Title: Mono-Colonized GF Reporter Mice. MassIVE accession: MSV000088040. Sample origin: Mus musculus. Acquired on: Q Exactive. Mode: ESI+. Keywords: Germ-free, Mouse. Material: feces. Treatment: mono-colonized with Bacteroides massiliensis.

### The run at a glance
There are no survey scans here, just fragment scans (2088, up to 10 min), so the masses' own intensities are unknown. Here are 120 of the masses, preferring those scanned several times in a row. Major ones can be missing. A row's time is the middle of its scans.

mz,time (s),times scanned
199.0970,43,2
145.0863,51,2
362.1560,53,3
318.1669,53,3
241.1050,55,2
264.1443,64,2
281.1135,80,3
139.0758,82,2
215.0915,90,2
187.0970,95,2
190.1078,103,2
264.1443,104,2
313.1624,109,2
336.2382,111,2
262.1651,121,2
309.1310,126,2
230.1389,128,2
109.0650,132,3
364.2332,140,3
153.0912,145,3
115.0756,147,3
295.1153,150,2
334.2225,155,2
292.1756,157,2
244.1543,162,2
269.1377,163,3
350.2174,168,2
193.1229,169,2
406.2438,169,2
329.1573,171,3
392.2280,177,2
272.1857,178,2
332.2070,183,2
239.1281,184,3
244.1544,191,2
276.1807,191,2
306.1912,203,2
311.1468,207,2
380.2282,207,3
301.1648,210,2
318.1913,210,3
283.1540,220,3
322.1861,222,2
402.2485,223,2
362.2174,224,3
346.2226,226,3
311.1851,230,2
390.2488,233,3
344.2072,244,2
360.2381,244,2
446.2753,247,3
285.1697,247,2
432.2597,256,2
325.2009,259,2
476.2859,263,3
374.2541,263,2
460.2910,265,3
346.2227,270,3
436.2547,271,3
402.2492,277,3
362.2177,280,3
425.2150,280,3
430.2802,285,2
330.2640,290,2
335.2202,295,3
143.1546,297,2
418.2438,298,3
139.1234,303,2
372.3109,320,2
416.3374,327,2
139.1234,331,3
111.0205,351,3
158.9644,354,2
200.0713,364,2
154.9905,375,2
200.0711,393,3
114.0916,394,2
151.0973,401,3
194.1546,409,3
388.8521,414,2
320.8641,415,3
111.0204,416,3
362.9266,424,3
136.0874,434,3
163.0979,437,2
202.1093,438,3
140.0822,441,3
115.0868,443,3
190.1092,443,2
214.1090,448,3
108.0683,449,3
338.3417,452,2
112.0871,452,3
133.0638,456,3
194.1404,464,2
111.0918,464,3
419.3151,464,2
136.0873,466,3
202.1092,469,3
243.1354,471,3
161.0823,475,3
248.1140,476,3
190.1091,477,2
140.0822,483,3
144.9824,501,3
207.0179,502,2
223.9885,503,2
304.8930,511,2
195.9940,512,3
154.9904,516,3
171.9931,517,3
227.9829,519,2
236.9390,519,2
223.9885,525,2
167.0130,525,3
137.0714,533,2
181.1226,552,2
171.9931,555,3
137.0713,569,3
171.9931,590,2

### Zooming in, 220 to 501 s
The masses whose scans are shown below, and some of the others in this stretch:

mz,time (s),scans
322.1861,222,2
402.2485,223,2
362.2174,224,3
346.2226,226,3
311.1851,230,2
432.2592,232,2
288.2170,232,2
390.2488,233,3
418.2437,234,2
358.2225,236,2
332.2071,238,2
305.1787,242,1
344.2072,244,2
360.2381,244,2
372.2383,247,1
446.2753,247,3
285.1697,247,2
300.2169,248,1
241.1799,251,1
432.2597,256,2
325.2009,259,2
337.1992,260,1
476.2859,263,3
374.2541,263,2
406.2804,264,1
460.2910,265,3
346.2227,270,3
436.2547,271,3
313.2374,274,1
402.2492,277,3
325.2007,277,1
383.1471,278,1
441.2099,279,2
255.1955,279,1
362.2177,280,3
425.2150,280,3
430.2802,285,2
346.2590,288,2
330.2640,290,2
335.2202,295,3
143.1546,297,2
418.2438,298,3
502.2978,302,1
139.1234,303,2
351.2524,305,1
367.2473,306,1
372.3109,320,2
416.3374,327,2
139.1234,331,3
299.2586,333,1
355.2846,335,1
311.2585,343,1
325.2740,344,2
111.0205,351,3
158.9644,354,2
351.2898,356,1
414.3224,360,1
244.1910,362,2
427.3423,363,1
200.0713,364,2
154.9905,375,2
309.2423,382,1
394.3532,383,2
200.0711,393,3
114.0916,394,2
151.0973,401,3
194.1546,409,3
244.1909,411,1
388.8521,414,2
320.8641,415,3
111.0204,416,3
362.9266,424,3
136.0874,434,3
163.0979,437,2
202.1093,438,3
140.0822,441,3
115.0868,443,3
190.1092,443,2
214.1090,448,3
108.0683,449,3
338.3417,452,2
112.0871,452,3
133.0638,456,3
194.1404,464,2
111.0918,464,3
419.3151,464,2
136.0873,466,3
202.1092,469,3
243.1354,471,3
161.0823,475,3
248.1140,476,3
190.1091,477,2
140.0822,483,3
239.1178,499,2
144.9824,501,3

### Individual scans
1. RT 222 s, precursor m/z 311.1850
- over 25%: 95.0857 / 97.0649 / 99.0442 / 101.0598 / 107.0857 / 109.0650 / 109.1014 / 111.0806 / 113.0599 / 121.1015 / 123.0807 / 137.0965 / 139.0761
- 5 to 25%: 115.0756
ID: Best ion formula, uncertain: C17H27O5+. A better scan would help confirm this. (p = 0.86).
Annotated peaks: 139.0761: C8H11O2+; 115.0756: C6H11O2+; 113.0599: C6H9O2+; 111.0806: C7H11O+; 109.1014: C8H13+; 109.0650: C7H9O+; 107.0857: C8H11+; 101.0598: C5H9O2+; 99.0442: C5H7O2+; 97.0649: C6H9O+; 95.0857: C7H11+

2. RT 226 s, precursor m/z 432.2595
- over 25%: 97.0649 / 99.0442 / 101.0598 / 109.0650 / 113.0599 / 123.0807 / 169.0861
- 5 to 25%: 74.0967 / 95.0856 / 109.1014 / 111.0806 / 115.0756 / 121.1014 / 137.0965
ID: Likely formula C21H34O8 ([M+NH4]+, ion C21H38NO8+). (p = 0.80).
Annotated peaks: 169.0861: C9H13O3+; 115.0756: C6H11O2+; 113.0599: C6H9O2+; 111.0806: C7H11O+; 109.1014: C8H13+; 109.0650: C7H9O+; 101.0598: C5H9O2+; 99.0442: C5H7O2+; 97.0649: C6H9O+; 95.0856: C7H11+

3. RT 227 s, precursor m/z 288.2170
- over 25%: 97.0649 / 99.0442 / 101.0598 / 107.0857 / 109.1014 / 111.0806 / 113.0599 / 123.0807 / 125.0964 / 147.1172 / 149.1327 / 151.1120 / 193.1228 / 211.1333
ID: Best ion formula, uncertain: C15H30NO4+. (p = 0.80).
Annotated peaks: 211.1333: C12H19O3+; 193.1228: C12H17O2+; 151.1120: C10H15O+; 149.1327: C11H17+; 147.1172: C11H15+; 125.0964: C8H13O+; 113.0599: C6H9O2+; 111.0806: C7H11O+; 109.1014: C8H13+; 107.0857: C8H11+; 101.0598: C5H9O2+; 99.0442: C5H7O2+; 97.0649: C6H9O+

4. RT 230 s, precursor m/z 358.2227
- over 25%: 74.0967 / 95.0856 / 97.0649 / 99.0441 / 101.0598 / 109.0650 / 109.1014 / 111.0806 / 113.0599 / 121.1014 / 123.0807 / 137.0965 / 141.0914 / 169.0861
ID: Best ion formula, uncertain: C18H32NO6+. (p = 0.89).
Annotated peaks: 169.0861: C9H13O3+; 141.0914: C8H13O2+; 113.0599: C6H9O2+; 111.0806: C7H11O+; 109.1014: C8H13+; 109.0650: C7H9O+; 101.0598: C5H9O2+; 99.0441: C5H7O2+; 97.0649: C6H9O+; 95.0856: C7H11+

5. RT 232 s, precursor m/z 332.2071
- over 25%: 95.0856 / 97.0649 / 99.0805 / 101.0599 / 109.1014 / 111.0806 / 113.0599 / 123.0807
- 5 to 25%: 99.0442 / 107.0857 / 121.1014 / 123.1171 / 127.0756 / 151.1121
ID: Best ion formula, uncertain: C16H30NO6+. (p = 0.57).
Annotated peaks: 151.1121: C10H15O+; 127.0756: C7H11O2+; 123.1171: C9H15+; 113.0599: C6H9O2+; 111.0806: C7H11O+; 109.1014: C8H13+; 107.0857: C8H11+; 101.0599: C5H9O2+; 99.0805: C6H11O+; 99.0442: C5H7O2+; 97.0649: C6H9O+; 95.0856: C7H11+

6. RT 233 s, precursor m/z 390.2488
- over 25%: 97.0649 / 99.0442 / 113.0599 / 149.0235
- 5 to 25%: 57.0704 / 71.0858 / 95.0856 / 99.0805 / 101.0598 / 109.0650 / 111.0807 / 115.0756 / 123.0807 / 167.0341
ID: Best ion formula, uncertain: C19H36NO7+. A better scan would help confirm this. (p = 0.80).
Annotated peaks: 167.0341: C8H7O4+; 149.0235: C8H5O3+; 115.0756: C6H11O2+; 113.0599: C6H9O2+; 111.0807: C7H11O+; 109.0650: C7H9O+; 101.0598: C5H9O2+; 99.0805: C6H11O+; 99.0442: C5H7O2+; 97.0649: C6H9O+; 95.0856: C7H11+; 71.0858: C5H11+; 57.0704: C4H9+

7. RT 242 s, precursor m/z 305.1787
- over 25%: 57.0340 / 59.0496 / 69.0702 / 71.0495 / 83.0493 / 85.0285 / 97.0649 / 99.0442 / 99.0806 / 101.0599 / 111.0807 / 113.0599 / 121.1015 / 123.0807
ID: Best ion formula, uncertain: C14H26NO6+. The selected precursor is its M+1 isotope peak. (p = 0.67)

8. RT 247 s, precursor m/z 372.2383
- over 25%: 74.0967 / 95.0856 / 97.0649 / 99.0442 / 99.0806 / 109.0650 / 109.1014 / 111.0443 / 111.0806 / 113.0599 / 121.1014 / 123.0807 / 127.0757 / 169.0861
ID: Composition C19H34NO6+; not identified further. (p = 0.97).
Annotated peaks: 169.0861: C9H13O3+; 127.0757: C7H11O2+; 113.0599: C6H9O2+; 111.0806: C7H11O+; 111.0443: C6H7O2+; 109.1014: C8H13+; 109.0650: C7H9O+; 99.0806: C6H11O+; 99.0442: C5H7O2+; 97.0649: C6H9O+; 95.0856: C7H11+

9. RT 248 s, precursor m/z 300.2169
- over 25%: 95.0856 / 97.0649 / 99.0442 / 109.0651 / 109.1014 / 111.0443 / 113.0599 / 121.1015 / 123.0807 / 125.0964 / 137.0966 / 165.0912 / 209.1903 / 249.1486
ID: Best ion formula, uncertain: C16H30NO4+. (p = 0.79).
Annotated peaks: 209.1903: C14H25O+ (loss of C2H5NO3); 165.0912: C10H13O2+; 125.0964: C8H13O+; 113.0599: C6H9O2+; 111.0443: C6H7O2+; 109.1014: C8H13+; 109.0651: C7H9O+; 99.0442: C5H7O2+; 97.0649: C6H9O+; 95.0856: C7H11+

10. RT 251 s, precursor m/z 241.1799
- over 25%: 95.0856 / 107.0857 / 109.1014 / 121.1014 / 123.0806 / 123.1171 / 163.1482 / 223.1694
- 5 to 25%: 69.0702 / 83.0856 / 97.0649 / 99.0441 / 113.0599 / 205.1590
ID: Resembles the [M+H]+ spectrum of 7-methylidene-10-oxo-4-propan-2-ylundec-5-enoic acid (C=C(C=CC(CCC(=O)O)C(C)C)CCC(C)=O, m/z 253.1798); the precursor differs by -C. (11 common, 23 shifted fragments) Ion C14H25O3+, neutral C14H24O3. Treat the relationship as a lead only.
Annotated peaks: 223.1694: C14H23O2+ (loss of H2O); 205.1590: C14H21O+ (loss of 2 H2O); 163.1482: C12H19+ (loss of C2H6O3); 123.1171: C9H15+; 109.1014: C8H13+; 107.0857: C8H11+; 99.0441: C5H7O2+; 97.0649: C6H9O+; 95.0856: C7H11+; 83.0856: C6H11+; 69.0702: C5H9+

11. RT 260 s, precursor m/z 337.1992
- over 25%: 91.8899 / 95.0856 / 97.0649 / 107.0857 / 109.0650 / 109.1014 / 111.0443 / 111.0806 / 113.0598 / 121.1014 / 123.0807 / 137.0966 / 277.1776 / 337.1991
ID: Composition C17H30NaO5+; not identified further. This ion alone may not settle the call. (p = 0.96).
Annotated peaks: 337.1991: C17H30NaO5+ precursor; 277.1776: C15H26NaO3+ (loss of C2H4O2); 113.0598: C6H9O2+; 111.0806: C7H11O+; 111.0443: C6H7O2+; 109.1014: C8H13+; 109.0650: C7H9O+; 107.0857: C8H11+; 97.0649: C6H9O+; 95.0856: C7H11+

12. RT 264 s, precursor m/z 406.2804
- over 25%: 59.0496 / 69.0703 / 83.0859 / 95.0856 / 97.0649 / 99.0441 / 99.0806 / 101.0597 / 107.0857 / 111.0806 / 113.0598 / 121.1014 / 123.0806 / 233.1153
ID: Likely formula C20H36O7 ([M+NH4]+, ion C20H40NO7+). (p = 0.98).
Annotated peaks: 113.0598: C6H9O2+; 111.0806: C7H11O+; 107.0857: C8H11+; 101.0597: C5H9O2+; 99.0806: C6H11O+; 99.0441: C5H7O2+; 97.0649: C6H9O+; 95.0856: C7H11+; 83.0859: C6H11+; 69.0703: C5H9+; 59.0496: C3H7O+

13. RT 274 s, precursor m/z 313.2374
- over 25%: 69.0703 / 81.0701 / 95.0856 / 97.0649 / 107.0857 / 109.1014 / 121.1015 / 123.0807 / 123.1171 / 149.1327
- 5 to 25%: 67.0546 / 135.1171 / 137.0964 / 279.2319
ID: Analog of FA 18:2;O; mass difference +15.9949, +O. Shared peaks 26, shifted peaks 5. Formula C18H32O4, [M+H]+. The link is tentative.
Annotated peaks: 149.1327: C11H17+; 135.1171: C10H15+; 123.1171: C9H15+; 109.1014: C8H13+; 107.0857: C8H11+; 97.0649: C6H9O+; 95.0856: C7H11+; 81.0701: C6H9+; 69.0703: C5H9+; 67.0546: C5H7+

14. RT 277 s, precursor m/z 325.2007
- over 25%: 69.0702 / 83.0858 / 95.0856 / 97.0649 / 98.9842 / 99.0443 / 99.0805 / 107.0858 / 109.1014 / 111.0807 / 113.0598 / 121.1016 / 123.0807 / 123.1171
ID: Best ion formula, uncertain: C18H29O5+. (p = 0.76).
Annotated peaks: 123.1171: C9H15+; 113.0598: C6H9O2+; 111.0807: C7H11O+; 109.1014: C8H13+; 107.0858: C8H11+; 99.0805: C6H11O+; 99.0443: C5H7O2+; 97.0649: C6H9O+; 95.0856: C7H11+; 83.0858: C6H11+; 69.0702: C5H9+

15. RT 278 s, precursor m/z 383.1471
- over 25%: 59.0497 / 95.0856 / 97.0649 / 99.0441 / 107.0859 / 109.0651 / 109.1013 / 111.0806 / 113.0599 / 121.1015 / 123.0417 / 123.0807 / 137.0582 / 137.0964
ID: Best ion formula, uncertain: C20H24NaO6+. (p = 0.85).
Annotated peaks: 137.0582: C6H10NaO2+; 123.0417: C5H8NaO2+; 113.0599: C6H9O2+; 111.0806: C7H11O+; 109.1013: C8H13+; 109.0651: C7H9O+; 107.0859: C8H11+; 99.0441: C5H7O2+; 97.0649: C6H9O+; 95.0856: C7H11+; 59.0497: C3H7O+
Possible structures for C20H24O6 [M+Na]+ (probability): Triptolide, CC(C)C12OC1C1OC13C1(C)CCC4=C(COC4=O)C1CC1OC13C2O, p=19%; none of these, p=81%

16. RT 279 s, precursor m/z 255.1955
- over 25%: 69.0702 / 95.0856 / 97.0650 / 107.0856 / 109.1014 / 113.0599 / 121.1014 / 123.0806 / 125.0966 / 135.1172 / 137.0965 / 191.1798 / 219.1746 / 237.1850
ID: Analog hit: 1-methyl-4-(6-methylhept-5-en-2-yl)-2,3-dioxabicyclo[2.2.2]oct-5-ene | CC(C)=CCCC(C)C12C=CC(C)(CC1)OO2 | [M+H]+ | delta +18.0106 | +H2O. (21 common, 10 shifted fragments) That gives C15H27O3+. Treat the relationship as a lead only.
Annotated peaks: 237.1850: C15H25O2+ (loss of H2O); 219.1746: C15H23O+ (loss of 2 H2O); 191.1798: C14H23+ (loss of CH2O2 + H2O); 135.1172: C10H15+; 125.0966: C8H13O+; 113.0599: C6H9O2+; 109.1014: C8H13+; 107.0856: C8H11+; 97.0650: C6H9O+; 95.0856: C7H11+; 69.0702: C5H9+

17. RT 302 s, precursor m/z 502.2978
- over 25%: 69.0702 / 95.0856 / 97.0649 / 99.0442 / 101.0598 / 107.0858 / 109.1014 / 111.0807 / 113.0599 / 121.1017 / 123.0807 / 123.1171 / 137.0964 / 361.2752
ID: By mass alone: 123.1171 C9H15+, 113.0599 C6H9O2+, 111.0807 C7H11O+, 109.1014 C8H13+, 107.0858 C8H11+, 101.0598 C5H9O2+, 99.0442 C5H7O2+, 97.0649 C6H9O+, 95.0856 C7H11+, 69.0702 C5H9+. Tentative formulas, best first: C32H40NO4+ 0.13.

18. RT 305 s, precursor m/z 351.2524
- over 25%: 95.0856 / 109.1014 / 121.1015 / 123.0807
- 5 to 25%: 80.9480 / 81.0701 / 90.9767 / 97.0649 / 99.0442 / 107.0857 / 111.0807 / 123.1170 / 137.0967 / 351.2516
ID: Best ion formula, uncertain: C21H35O4+. (p = 0.68).
Annotated peaks: 351.2516: C21H35O4+ precursor; 123.1170: C9H15+; 111.0807: C7H11O+; 109.1014: C8H13+; 107.0857: C8H11+; 99.0442: C5H7O2+; 97.0649: C6H9O+; 95.0856: C7H11+; 81.0701: C6H9+

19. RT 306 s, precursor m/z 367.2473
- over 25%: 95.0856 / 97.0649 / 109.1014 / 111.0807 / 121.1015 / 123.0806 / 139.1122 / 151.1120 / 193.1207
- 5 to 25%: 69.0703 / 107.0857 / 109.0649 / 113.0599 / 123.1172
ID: Likely formula C21H34O5 ([M+H]+, ion C21H35O5+). (p = 0.82).
Annotated peaks: 151.1120: C10H15O+; 139.1122: C9H15O+; 123.1172: C9H15+; 113.0599: C6H9O2+; 111.0807: C7H11O+; 109.1014: C8H13+; 109.0649: C7H9O+; 107.0857: C8H11+; 97.0649: C6H9O+; 95.0856: C7H11+; 69.0703: C5H9+

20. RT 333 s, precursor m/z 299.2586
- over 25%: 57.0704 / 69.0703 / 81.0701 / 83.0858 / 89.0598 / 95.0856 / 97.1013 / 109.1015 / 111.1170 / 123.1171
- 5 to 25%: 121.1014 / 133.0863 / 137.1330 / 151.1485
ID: Likely formula C18H34O3 ([M+H]+, ion C18H35O3+). (p = 0.73).
Annotated peaks: 151.1485: C11H19+; 137.1330: C10H17+; 123.1171: C9H15+; 111.1170: C8H15+; 109.1015: C8H13+; 97.1013: C7H13+; 95.0856: C7H11+; 83.0858: C6H11+; 81.0701: C6H9+; 69.0703: C5H9+; 57.0704: C4H9+

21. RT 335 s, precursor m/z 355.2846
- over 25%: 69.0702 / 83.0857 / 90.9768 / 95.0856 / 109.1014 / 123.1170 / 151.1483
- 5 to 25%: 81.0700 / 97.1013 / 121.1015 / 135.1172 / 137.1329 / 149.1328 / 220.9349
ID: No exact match. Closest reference: MG 16:1 ([M+H-H2O]+ 311.2581), shifted by +44.0262 (+C2H4O). (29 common, 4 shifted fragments) Ion formula C21H39O4+. The link is tentative.
Annotated peaks: 151.1483: C11H19+; 149.1328: C11H17+; 137.1329: C10H17+; 135.1172: C10H15+; 123.1170: C9H15+; 109.1014: C8H13+; 97.1013: C7H13+; 95.0856: C7H11+; 83.0857: C6H11+; 81.0700: C6H9+; 69.0702: C5H9+

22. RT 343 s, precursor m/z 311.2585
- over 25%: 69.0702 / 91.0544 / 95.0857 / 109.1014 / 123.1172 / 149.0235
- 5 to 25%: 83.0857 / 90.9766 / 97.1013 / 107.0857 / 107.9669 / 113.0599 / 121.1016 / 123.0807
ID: Composition C19H35O3+; not identified further. (p = 1.00).
Annotated peaks: 123.1172: C9H15+; 113.0599: C6H9O2+; 109.1014: C8H13+; 107.0857: C8H11+; 97.1013: C7H13+; 95.0857: C7H11+; 91.0544: C7H7+; 83.0857: C6H11+; 69.0702: C5H9+

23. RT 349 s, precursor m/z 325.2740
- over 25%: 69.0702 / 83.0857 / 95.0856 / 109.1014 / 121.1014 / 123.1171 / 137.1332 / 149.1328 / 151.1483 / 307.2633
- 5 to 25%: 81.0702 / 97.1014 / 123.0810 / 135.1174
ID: Composition C20H37O3+; not identified further. (p = 0.99).
Annotated peaks: 307.2633: C20H35O2+ (loss of H2O); 151.1483: C11H19+; 149.1328: C11H17+; 137.1332: C10H17+; 135.1174: C10H15+; 123.1171: C9H15+; 109.1014: C8H13+; 97.1014: C7H13+; 95.0856: C7H11+; 83.0857: C6H11+; 81.0702: C6H9+; 69.0702: C5H9+

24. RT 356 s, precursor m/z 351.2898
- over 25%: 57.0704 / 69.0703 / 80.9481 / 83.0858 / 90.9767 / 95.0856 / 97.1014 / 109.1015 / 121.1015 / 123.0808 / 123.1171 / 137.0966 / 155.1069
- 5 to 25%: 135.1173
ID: Composition C22H39O3+; not identified further. (p = 0.97).
Annotated peaks: 155.1069: C9H15O2+; 135.1173: C10H15+; 123.1171: C9H15+; 109.1015: C8H13+; 97.1014: C7H13+; 95.0856: C7H11+; 83.0858: C6H11+; 69.0703: C5H9+; 57.0704: C4H9+

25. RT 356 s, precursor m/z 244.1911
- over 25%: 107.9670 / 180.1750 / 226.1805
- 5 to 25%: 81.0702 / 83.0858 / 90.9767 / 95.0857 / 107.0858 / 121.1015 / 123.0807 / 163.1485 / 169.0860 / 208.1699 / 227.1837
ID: Likely formula C13H25NO3 ([M+H]+, ion C13H26NO3+). (p = 0.94). Class: Fatty Acyls.
Annotated peaks: 226.1805: C13H24NO2+ (loss of H2O); 208.1699: C13H22NO+ (loss of 2 H2O); 180.1750: C12H22N+ (loss of CH2O2 + H2O); 163.1485: C12H19+; 107.0858: C8H11+; 95.0857: C7H11+; 83.0858: C6H11+; 81.0702: C6H9+
Possible structures for C13H25NO3 [M+H]+ (probability): 13-amino-13-oxotridecanoic acid, NC(=O)CCCCCCCCCCCC(=O)O (in silico), p=13%; N-Undecanoylglycine, CCCCCCCCCCC(=O)NCC(=O)O, p=5%; none of these, p=82%

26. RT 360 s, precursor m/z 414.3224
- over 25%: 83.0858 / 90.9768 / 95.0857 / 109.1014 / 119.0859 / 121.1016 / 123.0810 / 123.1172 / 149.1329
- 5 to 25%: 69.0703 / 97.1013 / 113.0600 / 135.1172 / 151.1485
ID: Likely formula C23H40O5 ([M+NH4]+, ion C23H44NO5+). (p = 0.97).
Annotated peaks: 151.1485: C11H19+; 149.1329: C11H17+; 135.1172: C10H15+; 123.1172: C9H15+; 119.0859: C9H11+; 113.0600: C6H9O2+; 109.1014: C8H13+; 97.1013: C7H13+; 95.0857: C7H11+; 83.0858: C6H11+; 69.0703: C5H9+

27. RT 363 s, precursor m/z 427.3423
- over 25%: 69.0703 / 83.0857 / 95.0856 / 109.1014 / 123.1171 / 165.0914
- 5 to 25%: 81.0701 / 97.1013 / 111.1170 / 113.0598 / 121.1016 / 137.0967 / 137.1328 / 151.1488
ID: Best ion formula, uncertain: C25H47O5+. (p = 0.52).
Annotated peaks: 165.0914: C10H13O2+; 151.1488: C11H19+; 137.1328: C10H17+; 123.1171: C9H15+; 113.0598: C6H9O2+; 111.1170: C8H15+; 109.1014: C8H13+; 97.1013: C7H13+; 95.0856: C7H11+; 83.0857: C6H11+; 81.0701: C6H9+; 69.0703: C5H9+

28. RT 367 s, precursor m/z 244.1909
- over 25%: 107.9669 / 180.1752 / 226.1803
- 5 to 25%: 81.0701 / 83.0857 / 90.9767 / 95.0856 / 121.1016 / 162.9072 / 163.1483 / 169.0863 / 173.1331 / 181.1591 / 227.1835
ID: Likely formula C13H25NO3 ([M+H]+, ion C13H26NO3+). (p = 0.94). Class: Fatty Acyls.
Annotated peaks: 226.1803: C13H24NO2+ (loss of H2O); 181.1591: C12H21O+ (loss of CH5NO2); 180.1752: C12H22N+ (loss of CH2O2 + H2O); 173.1331: C13H17+; 163.1483: C12H19+; 95.0856: C7H11+; 83.0857: C6H11+; 81.0701: C6H9+
Possible structures for C13H25NO3 [M+H]+ (probability): 13-amino-13-oxotridecanoic acid, NC(=O)CCCCCCCCCCCC(=O)O (in silico), p=13%; N-Undecanoylglycine, CCCCCCCCCCC(=O)NCC(=O)O, p=5%; none of these, p=82%

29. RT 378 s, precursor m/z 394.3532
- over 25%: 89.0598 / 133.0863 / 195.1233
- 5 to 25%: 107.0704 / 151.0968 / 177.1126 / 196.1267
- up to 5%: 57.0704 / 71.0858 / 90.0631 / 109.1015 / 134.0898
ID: Likely formula C21H44O5 ([M+NH4]+, ion C21H48NO5+). (p = 0.98). Class: Organooxygen compounds.
Annotated peaks: 195.1233: C8H19O5+; 151.0968: C6H15O4+; 107.0704: C4H11O3+
Possible structures for C21H44O5 [M+NH4]+ (probability): 2-[2-[2-(2-tridecoxyethoxy)ethoxy]ethoxy]ethanol, CCCCCCCCCCCCCOCCOCCOCCOCCO, p=13%; 2-[2-[2-(2-tridecan-7-yloxyethoxy)ethoxy]ethoxy]ethanol, CCCCCCC(CCCCCC)OCCOCCOCCOCCO, p=6%; CCCCCCCCCCCC(C)OCCOCCOCCOCCO (in silico), p=4%; none of these, p=77%

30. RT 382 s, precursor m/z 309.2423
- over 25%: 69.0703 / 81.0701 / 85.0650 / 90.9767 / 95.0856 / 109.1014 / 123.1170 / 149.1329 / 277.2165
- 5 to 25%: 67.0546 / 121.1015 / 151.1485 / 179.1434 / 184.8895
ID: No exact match. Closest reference: FA 18:3;O ([M+H]+ 295.2268), shifted by +14.0157 (+CH2). (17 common, 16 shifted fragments) So [M+H]+ of C19H32O3. The formula is firmer than the structure.
Annotated peaks: 277.2165: C18H29O2+ (loss of CH4O); 179.1434: C12H19O+; 149.1329: C11H17+; 123.1170: C9H15+; 109.1014: C8H13+; 95.0856: C7H11+; 85.0650: C5H9O+; 81.0701: C6H9+; 69.0703: C5H9+; 67.0546: C5H7+

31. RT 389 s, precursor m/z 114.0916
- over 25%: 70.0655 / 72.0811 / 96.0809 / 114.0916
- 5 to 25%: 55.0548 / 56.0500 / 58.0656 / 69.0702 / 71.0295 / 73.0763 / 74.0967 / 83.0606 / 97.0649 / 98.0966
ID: Composition C6H12NO+; not identified further. (p = 1.00).
Annotated peaks: 114.0916: C6H12NO+ precursor; 97.0649: C6H9O+ (loss of NH3); 96.0809: C6H10N+ (loss of H2O); 72.0811: C4H10N+ (loss of C2H2O); 70.0655: C4H8N+ (loss of C2H4O); 69.0702: C5H9+ (loss of CH3NO); 58.0656: C3H8N+ (loss of C3H4O); 56.0500: C3H6N+ (loss of C3H6O); 55.0548: C4H7+ (loss of C2H5NO)

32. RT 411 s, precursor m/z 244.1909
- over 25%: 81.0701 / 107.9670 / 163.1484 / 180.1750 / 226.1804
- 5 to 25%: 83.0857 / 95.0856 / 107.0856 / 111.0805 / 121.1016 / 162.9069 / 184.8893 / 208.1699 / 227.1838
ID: Likely formula C13H25NO3 ([M+H]+, ion C13H26NO3+). (p = 0.93). Class: Fatty Acyls.
Annotated peaks: 226.1804: C13H24NO2+ (loss of H2O); 208.1699: C13H22NO+ (loss of 2 H2O); 180.1750: C12H22N+ (loss of CH2O2 + H2O); 163.1484: C12H19+; 111.0805: C7H11O+; 107.0856: C8H11+; 95.0856: C7H11+; 83.0857: C6H11+; 81.0701: C6H9+
Possible structures for C13H25NO3 [M+H]+ (probability): 13-amino-13-oxotridecanoic acid, NC(=O)CCCCCCCCCCCC(=O)O (in silico), p=21%; none of these, p=79%

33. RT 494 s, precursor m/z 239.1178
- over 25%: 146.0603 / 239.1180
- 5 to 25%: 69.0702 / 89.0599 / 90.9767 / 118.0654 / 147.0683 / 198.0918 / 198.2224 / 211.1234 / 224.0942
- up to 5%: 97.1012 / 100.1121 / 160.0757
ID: Best ion formula, uncertain: C15H15N2O+. (p = 0.59).
Annotated peaks: 239.1180: C15H15N2O+ precursor; 224.0942: C14H12N2O+•; 211.1234: C14H15N2+ (loss of CO); 198.0918: C13H12NO+ (loss of C2H3N); 160.0757: C10H10NO+ (loss of C5H5N); 147.0683: C9H9NO+•; 146.0603: C9H8NO+ (loss of C6H7N); 118.0654: C8H8N+; 69.0702: C5H9+

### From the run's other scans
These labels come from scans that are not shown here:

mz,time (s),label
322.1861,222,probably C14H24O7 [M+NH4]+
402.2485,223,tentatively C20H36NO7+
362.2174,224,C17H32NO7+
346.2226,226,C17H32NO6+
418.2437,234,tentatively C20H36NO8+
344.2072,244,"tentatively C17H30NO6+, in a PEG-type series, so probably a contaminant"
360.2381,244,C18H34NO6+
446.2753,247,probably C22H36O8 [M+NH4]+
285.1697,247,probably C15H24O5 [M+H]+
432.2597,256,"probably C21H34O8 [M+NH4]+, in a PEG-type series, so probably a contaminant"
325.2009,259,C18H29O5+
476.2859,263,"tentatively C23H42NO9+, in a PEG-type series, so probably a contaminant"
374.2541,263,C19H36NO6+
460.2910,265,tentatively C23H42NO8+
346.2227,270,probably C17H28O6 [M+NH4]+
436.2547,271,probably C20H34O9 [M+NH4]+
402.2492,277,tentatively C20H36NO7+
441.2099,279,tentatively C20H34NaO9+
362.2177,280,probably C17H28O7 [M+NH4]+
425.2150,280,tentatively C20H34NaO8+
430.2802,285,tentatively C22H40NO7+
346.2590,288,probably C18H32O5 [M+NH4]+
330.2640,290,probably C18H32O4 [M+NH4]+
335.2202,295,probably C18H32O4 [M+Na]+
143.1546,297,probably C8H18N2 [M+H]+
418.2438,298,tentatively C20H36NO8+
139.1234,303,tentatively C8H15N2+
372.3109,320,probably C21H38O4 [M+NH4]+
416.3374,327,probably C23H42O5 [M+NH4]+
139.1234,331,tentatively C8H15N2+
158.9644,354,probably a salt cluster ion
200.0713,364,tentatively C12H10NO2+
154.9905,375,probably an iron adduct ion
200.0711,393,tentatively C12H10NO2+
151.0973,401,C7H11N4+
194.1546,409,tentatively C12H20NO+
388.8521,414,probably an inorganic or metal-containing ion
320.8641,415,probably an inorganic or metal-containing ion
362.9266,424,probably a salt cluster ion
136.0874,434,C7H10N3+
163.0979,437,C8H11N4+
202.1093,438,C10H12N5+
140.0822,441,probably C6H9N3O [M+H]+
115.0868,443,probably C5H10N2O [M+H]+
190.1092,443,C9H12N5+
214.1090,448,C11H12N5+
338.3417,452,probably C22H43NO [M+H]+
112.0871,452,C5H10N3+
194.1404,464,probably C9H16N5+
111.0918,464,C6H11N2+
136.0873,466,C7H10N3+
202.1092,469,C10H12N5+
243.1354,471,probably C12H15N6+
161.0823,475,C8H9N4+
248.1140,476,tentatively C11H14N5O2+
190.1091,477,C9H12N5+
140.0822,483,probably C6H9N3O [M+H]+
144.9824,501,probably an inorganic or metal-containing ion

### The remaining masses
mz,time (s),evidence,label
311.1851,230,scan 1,tentatively C17H27O5+
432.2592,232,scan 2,"probably C21H34O8 [M+NH4]+, in a PEG-type series, so probably a contaminant"
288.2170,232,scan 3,tentatively C15H30NO4+
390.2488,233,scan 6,tentatively C19H36NO7+
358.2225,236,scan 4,tentatively C18H32NO6+
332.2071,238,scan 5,tentatively C16H30NO6+
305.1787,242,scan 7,perhaps an isotope peak of C14H26NO6+
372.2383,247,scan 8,C19H34NO6+
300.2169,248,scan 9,tentatively C16H30NO4+
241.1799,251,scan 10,probably C14H24O3 [M+H]+
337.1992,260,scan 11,probably C17H30NaO5+
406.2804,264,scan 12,probably C20H36O7 [M+NH4]+
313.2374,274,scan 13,probably C18H32O4 [M+H]+
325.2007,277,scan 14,tentatively C18H29O5+
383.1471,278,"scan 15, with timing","tentatively C20H24NaO6+, though it may just be [M+K]+ of the molecule that gives 362.2177 (C17H28O7)"
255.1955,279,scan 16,C15H27O3+
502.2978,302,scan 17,unknown
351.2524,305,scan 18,tentatively C21H35O4+
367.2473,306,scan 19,probably C21H34O5 [M+H]+
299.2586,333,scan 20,probably C18H34O3 [M+H]+
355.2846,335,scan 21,C21H39O4+
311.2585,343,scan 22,C19H35O3+
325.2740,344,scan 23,C20H37O3+
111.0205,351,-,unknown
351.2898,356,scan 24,C22H39O3+
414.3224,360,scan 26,probably C23H40O5 [M+NH4]+
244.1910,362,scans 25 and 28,probably C13H25NO3 [M+H]+
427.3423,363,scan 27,tentatively C25H47O5+
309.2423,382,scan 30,probably C19H32O3 [M+H]+
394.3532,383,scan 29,probably C21H44O5 [M+NH4]+
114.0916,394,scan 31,C6H12NO+
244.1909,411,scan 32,probably C13H25NO3 [M+H]+
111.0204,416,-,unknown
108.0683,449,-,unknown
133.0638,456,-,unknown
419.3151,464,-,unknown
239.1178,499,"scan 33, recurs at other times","tentatively C15H15N2O+ (perhaps background, or a peak's tail)"